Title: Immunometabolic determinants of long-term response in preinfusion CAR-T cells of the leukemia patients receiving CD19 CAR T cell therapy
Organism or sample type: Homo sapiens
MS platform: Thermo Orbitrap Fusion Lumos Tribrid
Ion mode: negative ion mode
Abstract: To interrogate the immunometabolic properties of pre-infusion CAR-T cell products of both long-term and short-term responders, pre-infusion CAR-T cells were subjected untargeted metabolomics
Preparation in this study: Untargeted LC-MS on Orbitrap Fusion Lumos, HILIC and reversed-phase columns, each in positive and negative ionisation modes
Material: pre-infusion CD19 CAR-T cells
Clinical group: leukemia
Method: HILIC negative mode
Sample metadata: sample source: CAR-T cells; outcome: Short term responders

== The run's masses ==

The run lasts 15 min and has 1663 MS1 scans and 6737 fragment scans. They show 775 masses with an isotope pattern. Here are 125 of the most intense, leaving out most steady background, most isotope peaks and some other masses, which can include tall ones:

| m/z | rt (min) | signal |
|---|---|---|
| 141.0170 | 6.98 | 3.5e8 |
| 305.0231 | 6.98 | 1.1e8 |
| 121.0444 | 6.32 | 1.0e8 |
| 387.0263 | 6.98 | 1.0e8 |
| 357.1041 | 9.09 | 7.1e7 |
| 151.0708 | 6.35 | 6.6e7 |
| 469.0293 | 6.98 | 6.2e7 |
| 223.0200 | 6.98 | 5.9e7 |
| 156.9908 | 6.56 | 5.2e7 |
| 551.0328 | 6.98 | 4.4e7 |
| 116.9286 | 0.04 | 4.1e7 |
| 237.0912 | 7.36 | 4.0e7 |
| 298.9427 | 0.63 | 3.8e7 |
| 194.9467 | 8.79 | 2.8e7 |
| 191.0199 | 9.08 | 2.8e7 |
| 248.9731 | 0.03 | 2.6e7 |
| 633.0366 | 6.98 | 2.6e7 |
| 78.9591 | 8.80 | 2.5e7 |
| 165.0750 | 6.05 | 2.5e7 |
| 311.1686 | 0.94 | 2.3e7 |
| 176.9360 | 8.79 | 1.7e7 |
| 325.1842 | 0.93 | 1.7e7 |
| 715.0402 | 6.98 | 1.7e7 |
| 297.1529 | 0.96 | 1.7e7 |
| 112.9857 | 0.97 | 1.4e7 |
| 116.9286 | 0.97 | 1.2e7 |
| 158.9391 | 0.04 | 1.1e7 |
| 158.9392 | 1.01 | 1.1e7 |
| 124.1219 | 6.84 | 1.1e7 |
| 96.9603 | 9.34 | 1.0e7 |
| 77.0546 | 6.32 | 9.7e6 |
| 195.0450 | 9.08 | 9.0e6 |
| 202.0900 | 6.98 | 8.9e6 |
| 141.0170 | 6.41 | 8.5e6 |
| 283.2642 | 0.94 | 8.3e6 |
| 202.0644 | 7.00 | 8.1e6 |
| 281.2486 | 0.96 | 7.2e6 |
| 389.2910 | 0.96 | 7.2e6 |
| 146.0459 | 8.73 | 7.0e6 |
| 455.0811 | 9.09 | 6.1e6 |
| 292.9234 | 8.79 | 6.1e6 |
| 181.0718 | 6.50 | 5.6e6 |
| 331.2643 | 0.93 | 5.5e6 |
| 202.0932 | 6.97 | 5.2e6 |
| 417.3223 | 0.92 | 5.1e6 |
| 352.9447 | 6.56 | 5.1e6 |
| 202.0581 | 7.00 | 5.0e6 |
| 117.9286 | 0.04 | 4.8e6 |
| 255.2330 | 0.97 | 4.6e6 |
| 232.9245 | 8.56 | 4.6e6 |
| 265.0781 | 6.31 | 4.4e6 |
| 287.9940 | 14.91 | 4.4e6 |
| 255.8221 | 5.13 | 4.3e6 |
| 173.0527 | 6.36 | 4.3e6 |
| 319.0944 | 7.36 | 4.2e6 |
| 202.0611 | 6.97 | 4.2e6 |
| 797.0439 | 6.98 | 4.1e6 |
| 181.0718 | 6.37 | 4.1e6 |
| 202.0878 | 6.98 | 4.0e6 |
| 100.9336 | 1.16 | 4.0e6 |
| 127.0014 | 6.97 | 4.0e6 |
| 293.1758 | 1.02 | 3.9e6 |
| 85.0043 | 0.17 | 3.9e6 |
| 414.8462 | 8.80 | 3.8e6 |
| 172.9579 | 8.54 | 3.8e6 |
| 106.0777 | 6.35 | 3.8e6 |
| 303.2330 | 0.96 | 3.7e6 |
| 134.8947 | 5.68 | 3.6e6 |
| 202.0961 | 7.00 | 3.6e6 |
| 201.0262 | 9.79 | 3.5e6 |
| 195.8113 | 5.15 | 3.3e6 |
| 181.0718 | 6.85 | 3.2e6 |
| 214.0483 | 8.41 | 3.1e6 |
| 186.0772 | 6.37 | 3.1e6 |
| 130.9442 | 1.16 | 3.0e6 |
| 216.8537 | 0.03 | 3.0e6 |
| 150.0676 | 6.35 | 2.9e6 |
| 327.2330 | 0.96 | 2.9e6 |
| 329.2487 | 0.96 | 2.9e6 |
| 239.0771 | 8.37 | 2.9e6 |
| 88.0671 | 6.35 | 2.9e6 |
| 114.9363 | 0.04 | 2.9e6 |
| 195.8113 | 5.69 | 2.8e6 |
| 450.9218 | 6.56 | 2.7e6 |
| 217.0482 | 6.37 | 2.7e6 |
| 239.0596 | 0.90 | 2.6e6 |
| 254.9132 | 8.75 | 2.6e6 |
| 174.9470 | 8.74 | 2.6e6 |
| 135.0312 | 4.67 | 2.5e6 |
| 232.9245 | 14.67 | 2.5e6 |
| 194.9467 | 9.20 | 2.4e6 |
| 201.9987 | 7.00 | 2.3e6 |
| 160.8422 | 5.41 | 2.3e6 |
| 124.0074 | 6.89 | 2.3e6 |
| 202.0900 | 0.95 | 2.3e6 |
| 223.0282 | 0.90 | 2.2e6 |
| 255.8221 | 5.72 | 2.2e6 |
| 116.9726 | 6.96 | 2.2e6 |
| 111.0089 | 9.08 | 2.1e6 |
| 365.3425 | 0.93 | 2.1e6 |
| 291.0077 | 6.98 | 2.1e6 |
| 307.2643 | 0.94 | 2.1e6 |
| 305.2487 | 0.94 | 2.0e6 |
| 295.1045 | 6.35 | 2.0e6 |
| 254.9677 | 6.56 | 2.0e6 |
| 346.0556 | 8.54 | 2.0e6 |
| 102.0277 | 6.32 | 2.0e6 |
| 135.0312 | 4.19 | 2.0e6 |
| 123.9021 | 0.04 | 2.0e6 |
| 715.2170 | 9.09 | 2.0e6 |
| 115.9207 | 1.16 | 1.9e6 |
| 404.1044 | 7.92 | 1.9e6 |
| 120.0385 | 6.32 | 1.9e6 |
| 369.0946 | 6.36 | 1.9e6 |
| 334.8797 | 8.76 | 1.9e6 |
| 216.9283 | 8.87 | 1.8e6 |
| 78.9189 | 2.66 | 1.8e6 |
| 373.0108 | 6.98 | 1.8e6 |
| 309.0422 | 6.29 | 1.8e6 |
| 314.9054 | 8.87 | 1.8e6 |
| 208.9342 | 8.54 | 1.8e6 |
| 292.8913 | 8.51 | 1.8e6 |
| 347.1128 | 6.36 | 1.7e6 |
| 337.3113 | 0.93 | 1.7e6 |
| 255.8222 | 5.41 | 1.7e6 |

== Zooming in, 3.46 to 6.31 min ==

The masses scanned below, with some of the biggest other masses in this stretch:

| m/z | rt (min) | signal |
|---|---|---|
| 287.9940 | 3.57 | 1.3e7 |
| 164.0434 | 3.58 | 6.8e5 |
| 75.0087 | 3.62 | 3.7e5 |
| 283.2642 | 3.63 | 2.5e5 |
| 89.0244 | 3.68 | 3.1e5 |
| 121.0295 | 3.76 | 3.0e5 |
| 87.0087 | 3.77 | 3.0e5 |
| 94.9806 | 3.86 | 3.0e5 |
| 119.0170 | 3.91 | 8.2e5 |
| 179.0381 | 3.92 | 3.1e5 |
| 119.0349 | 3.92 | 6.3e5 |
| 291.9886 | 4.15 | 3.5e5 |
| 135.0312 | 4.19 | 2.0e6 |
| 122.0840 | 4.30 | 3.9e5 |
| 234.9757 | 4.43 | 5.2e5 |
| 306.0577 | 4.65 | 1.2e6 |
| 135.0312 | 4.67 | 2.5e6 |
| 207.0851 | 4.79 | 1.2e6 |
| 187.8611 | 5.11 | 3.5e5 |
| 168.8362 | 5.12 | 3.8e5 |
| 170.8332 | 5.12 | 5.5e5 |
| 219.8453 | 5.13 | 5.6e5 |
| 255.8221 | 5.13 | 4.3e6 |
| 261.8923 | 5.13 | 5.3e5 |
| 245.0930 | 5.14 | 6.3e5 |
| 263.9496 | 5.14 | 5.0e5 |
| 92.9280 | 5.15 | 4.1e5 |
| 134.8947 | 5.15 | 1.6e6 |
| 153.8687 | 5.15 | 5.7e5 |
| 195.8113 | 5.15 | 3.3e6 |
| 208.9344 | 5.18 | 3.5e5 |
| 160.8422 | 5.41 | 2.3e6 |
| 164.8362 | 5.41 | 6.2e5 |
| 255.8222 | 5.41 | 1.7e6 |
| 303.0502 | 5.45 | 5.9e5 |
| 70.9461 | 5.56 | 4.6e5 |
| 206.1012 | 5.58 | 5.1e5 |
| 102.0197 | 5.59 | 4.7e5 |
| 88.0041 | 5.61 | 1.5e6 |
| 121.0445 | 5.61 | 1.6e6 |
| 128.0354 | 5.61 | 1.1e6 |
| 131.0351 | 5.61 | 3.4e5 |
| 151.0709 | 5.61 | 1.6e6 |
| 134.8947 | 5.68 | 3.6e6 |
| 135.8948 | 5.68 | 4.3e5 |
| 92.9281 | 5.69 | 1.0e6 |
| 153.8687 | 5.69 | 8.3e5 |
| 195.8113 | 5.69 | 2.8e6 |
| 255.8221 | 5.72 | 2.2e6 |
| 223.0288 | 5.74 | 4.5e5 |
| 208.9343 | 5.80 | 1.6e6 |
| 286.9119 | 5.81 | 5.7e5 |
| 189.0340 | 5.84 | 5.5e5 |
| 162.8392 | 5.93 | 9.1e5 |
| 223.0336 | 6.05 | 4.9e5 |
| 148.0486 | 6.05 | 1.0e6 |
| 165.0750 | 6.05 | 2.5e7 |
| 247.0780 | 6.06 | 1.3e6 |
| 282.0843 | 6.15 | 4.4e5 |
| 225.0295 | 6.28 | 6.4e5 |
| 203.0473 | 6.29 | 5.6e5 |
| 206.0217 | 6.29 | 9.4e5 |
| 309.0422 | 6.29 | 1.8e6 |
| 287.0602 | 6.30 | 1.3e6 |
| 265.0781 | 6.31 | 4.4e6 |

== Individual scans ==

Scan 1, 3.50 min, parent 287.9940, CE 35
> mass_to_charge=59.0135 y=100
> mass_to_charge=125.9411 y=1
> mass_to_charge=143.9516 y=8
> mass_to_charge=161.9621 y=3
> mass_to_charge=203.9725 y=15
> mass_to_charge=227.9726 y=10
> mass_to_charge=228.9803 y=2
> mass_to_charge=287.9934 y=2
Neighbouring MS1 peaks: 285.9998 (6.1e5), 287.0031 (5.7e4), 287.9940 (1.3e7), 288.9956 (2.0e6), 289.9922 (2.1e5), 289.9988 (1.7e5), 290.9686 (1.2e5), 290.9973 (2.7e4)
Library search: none. Tentative formulas, best first: C8H6N3O7S-, score 0.11; C8H8N3O5P2-, score 0.09. By mass alone: 59.0135 C2H3O2-.

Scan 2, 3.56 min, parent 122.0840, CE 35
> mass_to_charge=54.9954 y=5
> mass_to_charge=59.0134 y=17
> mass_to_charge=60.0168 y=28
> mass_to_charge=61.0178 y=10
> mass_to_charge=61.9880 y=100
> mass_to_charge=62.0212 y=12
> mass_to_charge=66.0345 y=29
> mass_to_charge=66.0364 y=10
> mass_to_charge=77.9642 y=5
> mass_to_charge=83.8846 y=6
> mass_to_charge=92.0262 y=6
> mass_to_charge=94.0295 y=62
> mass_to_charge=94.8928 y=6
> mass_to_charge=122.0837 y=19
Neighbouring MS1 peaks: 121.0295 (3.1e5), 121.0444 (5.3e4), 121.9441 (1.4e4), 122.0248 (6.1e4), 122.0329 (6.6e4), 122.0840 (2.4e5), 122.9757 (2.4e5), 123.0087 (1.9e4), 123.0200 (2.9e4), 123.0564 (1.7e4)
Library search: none. Formula: undetermined. By mass alone: 66.0345 C4H4N-.

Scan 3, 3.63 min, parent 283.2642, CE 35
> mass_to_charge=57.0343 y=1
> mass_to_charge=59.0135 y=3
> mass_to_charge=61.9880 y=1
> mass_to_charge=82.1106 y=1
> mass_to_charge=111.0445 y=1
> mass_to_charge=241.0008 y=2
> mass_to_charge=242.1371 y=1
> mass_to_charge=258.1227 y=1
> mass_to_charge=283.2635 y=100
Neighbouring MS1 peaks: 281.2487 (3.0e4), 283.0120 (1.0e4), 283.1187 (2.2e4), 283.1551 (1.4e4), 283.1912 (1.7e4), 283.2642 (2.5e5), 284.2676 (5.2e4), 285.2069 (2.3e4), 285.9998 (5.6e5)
Best ion formula, uncertain: C18H35O2-.

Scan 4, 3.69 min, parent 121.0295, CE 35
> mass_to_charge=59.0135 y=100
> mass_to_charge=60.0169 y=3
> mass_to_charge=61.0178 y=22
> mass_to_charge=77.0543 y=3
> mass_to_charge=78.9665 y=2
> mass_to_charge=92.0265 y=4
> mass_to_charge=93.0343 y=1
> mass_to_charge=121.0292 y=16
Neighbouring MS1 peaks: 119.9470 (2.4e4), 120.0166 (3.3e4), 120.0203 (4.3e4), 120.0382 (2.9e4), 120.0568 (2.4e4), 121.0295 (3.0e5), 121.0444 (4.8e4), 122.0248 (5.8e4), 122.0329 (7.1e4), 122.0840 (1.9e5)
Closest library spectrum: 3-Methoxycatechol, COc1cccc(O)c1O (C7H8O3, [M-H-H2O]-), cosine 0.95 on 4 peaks; too weak to name it. Formula: undetermined.

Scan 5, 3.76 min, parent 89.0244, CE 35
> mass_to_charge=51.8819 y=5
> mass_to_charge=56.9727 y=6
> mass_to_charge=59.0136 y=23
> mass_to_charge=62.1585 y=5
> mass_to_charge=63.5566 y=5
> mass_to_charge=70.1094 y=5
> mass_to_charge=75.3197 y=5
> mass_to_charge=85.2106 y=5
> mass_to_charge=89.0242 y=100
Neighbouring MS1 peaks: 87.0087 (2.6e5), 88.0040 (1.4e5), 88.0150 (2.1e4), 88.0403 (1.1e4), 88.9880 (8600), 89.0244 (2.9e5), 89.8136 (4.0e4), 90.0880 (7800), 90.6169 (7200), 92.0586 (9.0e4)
The ion is C3H5O3-. A better scan would help confirm this.

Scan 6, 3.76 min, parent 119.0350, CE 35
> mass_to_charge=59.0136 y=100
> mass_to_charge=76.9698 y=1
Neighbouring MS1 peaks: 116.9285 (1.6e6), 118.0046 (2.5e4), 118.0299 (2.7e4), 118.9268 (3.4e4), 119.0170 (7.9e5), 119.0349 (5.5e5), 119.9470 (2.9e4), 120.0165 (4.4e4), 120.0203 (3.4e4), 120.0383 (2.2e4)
The ion is C4H7O4-. The spectrum may be mixed.
Peaks:
- 59.0136 C2H3O2- (loss of C2H4O2)

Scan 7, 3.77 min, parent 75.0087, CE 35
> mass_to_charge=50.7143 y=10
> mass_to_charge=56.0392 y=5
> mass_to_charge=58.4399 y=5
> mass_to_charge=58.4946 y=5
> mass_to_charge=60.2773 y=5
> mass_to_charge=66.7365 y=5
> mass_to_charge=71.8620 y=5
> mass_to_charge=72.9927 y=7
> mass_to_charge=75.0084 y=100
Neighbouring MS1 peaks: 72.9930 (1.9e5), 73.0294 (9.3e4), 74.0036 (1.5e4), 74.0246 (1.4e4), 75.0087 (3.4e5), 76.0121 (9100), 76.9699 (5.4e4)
The ion is C2H3O3-. A better scan would help confirm this.

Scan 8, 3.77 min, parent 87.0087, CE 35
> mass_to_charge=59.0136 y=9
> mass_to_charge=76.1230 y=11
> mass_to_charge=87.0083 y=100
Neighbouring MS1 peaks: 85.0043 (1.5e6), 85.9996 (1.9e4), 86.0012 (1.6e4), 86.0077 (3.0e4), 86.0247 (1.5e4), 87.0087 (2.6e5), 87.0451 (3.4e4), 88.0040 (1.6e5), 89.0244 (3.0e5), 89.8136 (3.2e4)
The ion is C3H3O3-. A better scan would help confirm this.

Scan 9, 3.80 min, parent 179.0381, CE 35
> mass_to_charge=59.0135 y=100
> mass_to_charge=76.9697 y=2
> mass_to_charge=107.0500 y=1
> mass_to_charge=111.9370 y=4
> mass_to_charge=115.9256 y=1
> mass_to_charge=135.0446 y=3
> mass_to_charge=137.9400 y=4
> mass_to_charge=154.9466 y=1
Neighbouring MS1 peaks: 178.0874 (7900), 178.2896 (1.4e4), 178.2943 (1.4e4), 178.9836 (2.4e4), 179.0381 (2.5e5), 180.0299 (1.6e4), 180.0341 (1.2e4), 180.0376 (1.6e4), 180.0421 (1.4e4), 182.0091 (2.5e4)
Best ion formula, uncertain: C6H11O4S-.
Peaks:
- 59.0135 C2H3O2-

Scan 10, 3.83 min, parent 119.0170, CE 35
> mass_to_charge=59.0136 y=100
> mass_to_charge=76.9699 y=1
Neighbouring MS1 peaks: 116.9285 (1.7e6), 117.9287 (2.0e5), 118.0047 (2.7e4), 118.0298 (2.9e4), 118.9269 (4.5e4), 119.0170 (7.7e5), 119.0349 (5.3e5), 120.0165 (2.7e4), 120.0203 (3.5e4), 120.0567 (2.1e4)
C4H7O2S-; most likely C4H8O2S as [M-H]-. No structure assigned.
Peaks:
- 59.0136 C2H3O2- (loss of C2H4S)
Ranked candidates for C4H8O2S [M-H]-:
- 21% 3-(Methylthio)propionic acid, CSCCC(=O)O
- 3% 2-sulfanylethyl acetate, CC(=O)OCCS
- 76% other

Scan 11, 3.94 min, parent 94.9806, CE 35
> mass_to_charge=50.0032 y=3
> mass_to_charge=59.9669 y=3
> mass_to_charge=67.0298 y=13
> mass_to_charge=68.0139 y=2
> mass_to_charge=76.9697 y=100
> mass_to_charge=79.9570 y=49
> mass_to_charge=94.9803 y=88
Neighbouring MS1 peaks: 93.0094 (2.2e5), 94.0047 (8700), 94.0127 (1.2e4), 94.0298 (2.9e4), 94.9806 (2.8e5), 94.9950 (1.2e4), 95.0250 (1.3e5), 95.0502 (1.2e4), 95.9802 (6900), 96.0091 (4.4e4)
Reads as inorganic or metal-containing ion.

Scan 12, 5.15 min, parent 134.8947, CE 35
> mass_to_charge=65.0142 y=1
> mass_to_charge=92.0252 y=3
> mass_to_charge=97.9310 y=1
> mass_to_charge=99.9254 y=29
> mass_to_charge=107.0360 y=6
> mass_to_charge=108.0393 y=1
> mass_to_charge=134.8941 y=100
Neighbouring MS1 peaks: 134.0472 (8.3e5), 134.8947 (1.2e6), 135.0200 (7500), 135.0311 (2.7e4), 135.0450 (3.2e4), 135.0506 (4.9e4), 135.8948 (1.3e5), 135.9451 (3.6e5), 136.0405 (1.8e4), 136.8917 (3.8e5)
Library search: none. Formula: undetermined.

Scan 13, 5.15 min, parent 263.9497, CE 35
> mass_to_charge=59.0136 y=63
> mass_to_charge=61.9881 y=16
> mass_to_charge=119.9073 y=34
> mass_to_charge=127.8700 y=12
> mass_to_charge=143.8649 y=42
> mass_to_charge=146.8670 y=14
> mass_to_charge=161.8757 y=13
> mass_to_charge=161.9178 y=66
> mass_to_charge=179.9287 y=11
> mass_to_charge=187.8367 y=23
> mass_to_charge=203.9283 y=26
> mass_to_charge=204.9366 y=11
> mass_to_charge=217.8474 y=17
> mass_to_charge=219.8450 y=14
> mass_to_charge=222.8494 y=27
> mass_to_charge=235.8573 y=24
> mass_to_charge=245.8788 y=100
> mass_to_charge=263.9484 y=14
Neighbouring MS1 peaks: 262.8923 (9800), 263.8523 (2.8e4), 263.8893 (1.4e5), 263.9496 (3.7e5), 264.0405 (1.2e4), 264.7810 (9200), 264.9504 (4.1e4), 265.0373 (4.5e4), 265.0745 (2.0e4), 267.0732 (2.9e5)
Reads as inorganic or metal-containing ion.

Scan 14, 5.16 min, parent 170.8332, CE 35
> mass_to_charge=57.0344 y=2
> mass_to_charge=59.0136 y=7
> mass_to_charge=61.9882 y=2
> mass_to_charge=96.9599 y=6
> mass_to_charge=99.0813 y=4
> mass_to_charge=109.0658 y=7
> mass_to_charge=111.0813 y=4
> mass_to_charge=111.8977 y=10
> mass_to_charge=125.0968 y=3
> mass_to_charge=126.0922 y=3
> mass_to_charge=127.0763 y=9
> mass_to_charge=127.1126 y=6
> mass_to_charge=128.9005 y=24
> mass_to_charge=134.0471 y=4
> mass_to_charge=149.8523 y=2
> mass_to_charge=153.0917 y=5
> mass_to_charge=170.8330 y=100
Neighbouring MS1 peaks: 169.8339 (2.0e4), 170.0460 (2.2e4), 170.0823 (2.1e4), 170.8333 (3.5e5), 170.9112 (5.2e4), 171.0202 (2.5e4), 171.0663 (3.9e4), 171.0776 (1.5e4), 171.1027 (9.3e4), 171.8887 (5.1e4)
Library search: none. Formula: undetermined.

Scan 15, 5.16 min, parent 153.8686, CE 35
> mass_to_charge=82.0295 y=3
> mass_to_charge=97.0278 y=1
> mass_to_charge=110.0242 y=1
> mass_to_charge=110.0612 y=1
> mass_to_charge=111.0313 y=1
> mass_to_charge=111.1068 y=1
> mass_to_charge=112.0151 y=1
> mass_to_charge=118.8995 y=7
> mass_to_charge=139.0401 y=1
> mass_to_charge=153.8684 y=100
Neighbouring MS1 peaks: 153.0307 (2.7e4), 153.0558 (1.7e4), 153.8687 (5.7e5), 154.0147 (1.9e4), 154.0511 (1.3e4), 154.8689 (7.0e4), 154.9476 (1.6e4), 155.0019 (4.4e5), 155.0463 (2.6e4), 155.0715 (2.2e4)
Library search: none. Formula: undetermined.

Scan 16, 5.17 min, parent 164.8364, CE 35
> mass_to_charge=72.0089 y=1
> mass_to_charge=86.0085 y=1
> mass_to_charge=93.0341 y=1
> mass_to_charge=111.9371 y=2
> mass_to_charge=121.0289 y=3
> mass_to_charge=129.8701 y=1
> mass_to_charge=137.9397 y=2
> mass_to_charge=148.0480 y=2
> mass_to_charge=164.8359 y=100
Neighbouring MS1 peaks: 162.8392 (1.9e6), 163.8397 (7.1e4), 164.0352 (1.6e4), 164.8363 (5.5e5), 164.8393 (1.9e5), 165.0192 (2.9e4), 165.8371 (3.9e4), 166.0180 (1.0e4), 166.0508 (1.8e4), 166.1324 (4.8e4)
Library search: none. Formula: undetermined.

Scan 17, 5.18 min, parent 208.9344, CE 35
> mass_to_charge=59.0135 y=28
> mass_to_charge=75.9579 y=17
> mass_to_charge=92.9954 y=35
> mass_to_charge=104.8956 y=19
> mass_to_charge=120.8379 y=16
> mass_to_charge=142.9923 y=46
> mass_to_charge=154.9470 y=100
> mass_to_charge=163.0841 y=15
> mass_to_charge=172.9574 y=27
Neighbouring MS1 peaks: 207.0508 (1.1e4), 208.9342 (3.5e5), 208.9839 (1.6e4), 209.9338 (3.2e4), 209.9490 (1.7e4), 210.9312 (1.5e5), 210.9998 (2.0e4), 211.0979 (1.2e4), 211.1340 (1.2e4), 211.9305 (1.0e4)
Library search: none. Formula: undetermined. Mass differences fit HCl to 172.9574.

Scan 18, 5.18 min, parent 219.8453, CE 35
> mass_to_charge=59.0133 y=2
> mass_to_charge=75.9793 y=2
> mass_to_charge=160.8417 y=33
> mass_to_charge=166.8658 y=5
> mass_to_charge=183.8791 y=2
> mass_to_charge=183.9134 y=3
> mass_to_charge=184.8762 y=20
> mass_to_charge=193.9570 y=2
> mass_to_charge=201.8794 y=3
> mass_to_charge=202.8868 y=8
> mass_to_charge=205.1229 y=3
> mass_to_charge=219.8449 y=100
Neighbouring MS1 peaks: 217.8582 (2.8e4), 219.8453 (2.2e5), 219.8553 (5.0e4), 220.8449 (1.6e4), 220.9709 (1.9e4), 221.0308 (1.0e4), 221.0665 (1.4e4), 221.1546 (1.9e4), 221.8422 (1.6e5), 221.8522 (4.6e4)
Reads as inorganic or metal-containing ion.

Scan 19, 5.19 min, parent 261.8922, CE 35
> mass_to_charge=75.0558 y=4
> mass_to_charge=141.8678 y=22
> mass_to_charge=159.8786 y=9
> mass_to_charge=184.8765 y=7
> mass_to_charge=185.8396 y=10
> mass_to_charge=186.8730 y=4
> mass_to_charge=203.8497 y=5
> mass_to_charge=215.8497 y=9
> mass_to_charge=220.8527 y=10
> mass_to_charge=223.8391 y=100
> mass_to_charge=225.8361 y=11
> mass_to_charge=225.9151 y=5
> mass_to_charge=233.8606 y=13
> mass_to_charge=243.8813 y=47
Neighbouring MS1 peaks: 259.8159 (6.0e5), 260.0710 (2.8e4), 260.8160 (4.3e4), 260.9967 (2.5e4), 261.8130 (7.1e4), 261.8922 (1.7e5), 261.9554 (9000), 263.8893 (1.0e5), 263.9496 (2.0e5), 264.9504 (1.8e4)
Reads as inorganic or metal-containing ion.

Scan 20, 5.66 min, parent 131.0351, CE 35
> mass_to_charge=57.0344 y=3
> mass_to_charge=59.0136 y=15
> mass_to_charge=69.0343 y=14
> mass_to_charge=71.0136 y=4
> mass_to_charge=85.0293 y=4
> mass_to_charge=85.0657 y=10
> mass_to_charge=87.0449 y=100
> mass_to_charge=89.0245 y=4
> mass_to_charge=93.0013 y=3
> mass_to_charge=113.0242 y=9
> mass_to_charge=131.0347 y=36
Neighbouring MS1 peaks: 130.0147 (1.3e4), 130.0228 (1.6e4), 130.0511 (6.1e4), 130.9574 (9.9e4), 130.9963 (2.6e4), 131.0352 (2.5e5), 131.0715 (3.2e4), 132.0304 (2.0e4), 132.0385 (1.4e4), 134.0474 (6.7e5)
[M-H]-, C5H8O4, C(CC(=O)O)CC(=O)O, Glutaric acid [level 2]. Compound class: Carboxylic acids and derivatives.
Peaks:
- 131.0347 precursor
- 113.0242 C5H5O3- (loss of H2O)
- 87.0449 C4H7O2- (loss of CO2)
- 71.0136 C3H3O2- (loss of C2H4O2)
- 69.0343 C4H5O- (loss of CH2O3)
- 59.0136 C2H3O2- acetate or sugar cross-ring ion

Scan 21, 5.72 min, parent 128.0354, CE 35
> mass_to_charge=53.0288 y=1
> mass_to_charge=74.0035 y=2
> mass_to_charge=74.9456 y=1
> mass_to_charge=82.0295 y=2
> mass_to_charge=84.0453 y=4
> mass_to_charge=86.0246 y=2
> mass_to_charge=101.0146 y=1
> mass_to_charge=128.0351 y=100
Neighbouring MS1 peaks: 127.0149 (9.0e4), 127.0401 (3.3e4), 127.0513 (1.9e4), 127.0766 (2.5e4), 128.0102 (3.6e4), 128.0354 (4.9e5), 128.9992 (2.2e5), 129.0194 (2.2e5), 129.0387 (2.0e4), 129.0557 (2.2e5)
The ion is C5H6NO3-. Class: Carboxylic acids and derivatives.
Peaks:
- 128.0351 precursor
- 86.0246 C3H4NO2- (loss of C2H2O)
- 84.0453 C4H6NO- (loss of CO2)
- 82.0295 C4H4NO- (loss of CH2O2)

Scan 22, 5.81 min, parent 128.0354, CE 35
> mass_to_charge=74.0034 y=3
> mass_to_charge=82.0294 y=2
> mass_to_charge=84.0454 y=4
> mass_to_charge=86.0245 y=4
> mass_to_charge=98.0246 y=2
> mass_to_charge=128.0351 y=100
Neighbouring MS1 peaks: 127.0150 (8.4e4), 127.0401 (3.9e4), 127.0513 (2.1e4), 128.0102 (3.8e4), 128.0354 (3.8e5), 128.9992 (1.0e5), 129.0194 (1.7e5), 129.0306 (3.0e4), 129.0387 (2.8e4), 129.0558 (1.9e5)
The ion is C5H6NO3-.
Peaks:
- 128.0351 precursor
- 98.0246 C4H4NO2- (loss of CH2O)
- 86.0245 C3H4NO2- (loss of C2H2O)
- 84.0454 C4H6NO- (loss of CO2)
- 82.0294 C4H4NO- (loss of CH2O2)

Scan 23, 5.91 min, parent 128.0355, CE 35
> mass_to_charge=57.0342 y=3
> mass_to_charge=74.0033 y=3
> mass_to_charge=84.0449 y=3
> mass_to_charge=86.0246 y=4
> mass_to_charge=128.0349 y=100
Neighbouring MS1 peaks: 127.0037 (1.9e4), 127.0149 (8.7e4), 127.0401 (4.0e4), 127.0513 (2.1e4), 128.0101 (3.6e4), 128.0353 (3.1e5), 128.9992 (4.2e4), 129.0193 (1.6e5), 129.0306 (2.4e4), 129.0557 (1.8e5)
The ion is C5H6NO3-.
Peaks:
- 128.0349 precursor
- 86.0246 C3H4NO2- (loss of C2H2O)
- 84.0449 C4H6NO- (loss of CO2)
- 57.0342 C3H5O- (loss of C2HNO2)

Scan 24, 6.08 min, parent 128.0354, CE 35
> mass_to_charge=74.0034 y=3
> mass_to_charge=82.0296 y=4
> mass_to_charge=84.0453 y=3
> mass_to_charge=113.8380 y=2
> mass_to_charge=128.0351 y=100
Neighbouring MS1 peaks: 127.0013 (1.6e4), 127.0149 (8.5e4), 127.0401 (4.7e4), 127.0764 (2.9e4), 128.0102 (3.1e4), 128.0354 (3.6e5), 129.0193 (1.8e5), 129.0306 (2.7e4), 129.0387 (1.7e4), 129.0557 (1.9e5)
The ion is C5H6NO3-.
Peaks:
- 128.0351 precursor
- 84.0453 C4H6NO- (loss of CO2)
- 82.0296 C4H4NO- (loss of CH2O2)

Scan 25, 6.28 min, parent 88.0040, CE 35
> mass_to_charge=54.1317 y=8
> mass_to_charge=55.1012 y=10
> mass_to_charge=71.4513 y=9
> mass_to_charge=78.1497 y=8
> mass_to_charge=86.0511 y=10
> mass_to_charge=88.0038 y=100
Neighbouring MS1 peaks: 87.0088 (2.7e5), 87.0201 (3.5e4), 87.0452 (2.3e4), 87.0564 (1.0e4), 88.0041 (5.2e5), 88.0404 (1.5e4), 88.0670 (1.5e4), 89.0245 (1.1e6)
The ion is C2H2NO3-. A better scan would help confirm this.

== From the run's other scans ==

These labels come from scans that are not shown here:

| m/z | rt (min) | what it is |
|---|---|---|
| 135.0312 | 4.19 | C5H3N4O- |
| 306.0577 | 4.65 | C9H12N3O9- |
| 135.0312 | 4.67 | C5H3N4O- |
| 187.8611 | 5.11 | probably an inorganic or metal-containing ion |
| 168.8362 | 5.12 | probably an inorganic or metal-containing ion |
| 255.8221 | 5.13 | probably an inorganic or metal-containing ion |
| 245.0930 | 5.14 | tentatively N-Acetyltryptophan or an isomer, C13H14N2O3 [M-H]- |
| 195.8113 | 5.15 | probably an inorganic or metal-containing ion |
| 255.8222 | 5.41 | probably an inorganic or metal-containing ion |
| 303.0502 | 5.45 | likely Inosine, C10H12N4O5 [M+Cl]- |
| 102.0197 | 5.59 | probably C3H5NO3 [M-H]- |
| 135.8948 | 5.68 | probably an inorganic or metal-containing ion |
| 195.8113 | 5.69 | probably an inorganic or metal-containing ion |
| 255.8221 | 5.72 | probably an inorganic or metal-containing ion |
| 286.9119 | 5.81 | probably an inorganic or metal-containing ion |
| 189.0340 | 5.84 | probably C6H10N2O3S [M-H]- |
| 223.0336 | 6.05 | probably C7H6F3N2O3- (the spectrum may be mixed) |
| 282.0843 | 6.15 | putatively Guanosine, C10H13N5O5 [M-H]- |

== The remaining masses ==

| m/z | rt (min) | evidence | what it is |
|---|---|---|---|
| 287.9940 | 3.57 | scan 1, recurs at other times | not assigned (perhaps background, or a peak's tail) |
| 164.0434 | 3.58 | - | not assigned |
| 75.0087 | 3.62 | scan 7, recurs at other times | probably C2H3O3- (perhaps background, or a peak's tail) |
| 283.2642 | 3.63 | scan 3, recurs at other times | tentatively C18H35O2- (perhaps background, or a peak's tail) |
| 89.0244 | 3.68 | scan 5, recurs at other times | probably C3H5O3- (perhaps background, or a peak's tail) |
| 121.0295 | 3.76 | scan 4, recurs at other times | not assigned (perhaps background, or a peak's tail) |
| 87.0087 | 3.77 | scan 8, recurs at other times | probably C3H3O3- (perhaps background, or a peak's tail) |
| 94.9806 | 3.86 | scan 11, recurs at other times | probably an inorganic or metal-containing ion (perhaps background, or a peak's tail) |
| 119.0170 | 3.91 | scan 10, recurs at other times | probably C4H8O2S [M-H]- (perhaps background, or a peak's tail) |
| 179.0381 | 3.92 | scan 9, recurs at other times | tentatively C6H11O4S- (perhaps background, or a peak's tail) |
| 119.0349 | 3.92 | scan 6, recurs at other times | C4H7O4- (the spectrum may be mixed) (perhaps background, or a peak's tail) |
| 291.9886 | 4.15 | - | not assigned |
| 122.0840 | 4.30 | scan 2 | not assigned |
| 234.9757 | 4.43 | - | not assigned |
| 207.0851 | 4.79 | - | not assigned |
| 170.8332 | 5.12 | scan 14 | not assigned |
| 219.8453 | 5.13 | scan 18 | probably an inorganic or metal-containing ion |
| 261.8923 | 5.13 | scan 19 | probably an inorganic or metal-containing ion |
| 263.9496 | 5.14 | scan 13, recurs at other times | probably an inorganic or metal-containing ion (perhaps background, or a peak's tail) |
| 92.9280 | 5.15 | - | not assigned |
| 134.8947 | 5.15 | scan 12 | not assigned |
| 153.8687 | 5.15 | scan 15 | not assigned |
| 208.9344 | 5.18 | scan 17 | not assigned |
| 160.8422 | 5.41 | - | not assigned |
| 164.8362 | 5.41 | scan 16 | not assigned |
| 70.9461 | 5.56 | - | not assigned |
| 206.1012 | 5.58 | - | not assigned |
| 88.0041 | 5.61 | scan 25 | probably C2H2NO3- |
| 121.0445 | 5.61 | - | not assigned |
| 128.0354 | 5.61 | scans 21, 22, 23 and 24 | C5H6NO3- |
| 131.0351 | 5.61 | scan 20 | putatively Glutaric acid, C5H8O4 [M-H]- |
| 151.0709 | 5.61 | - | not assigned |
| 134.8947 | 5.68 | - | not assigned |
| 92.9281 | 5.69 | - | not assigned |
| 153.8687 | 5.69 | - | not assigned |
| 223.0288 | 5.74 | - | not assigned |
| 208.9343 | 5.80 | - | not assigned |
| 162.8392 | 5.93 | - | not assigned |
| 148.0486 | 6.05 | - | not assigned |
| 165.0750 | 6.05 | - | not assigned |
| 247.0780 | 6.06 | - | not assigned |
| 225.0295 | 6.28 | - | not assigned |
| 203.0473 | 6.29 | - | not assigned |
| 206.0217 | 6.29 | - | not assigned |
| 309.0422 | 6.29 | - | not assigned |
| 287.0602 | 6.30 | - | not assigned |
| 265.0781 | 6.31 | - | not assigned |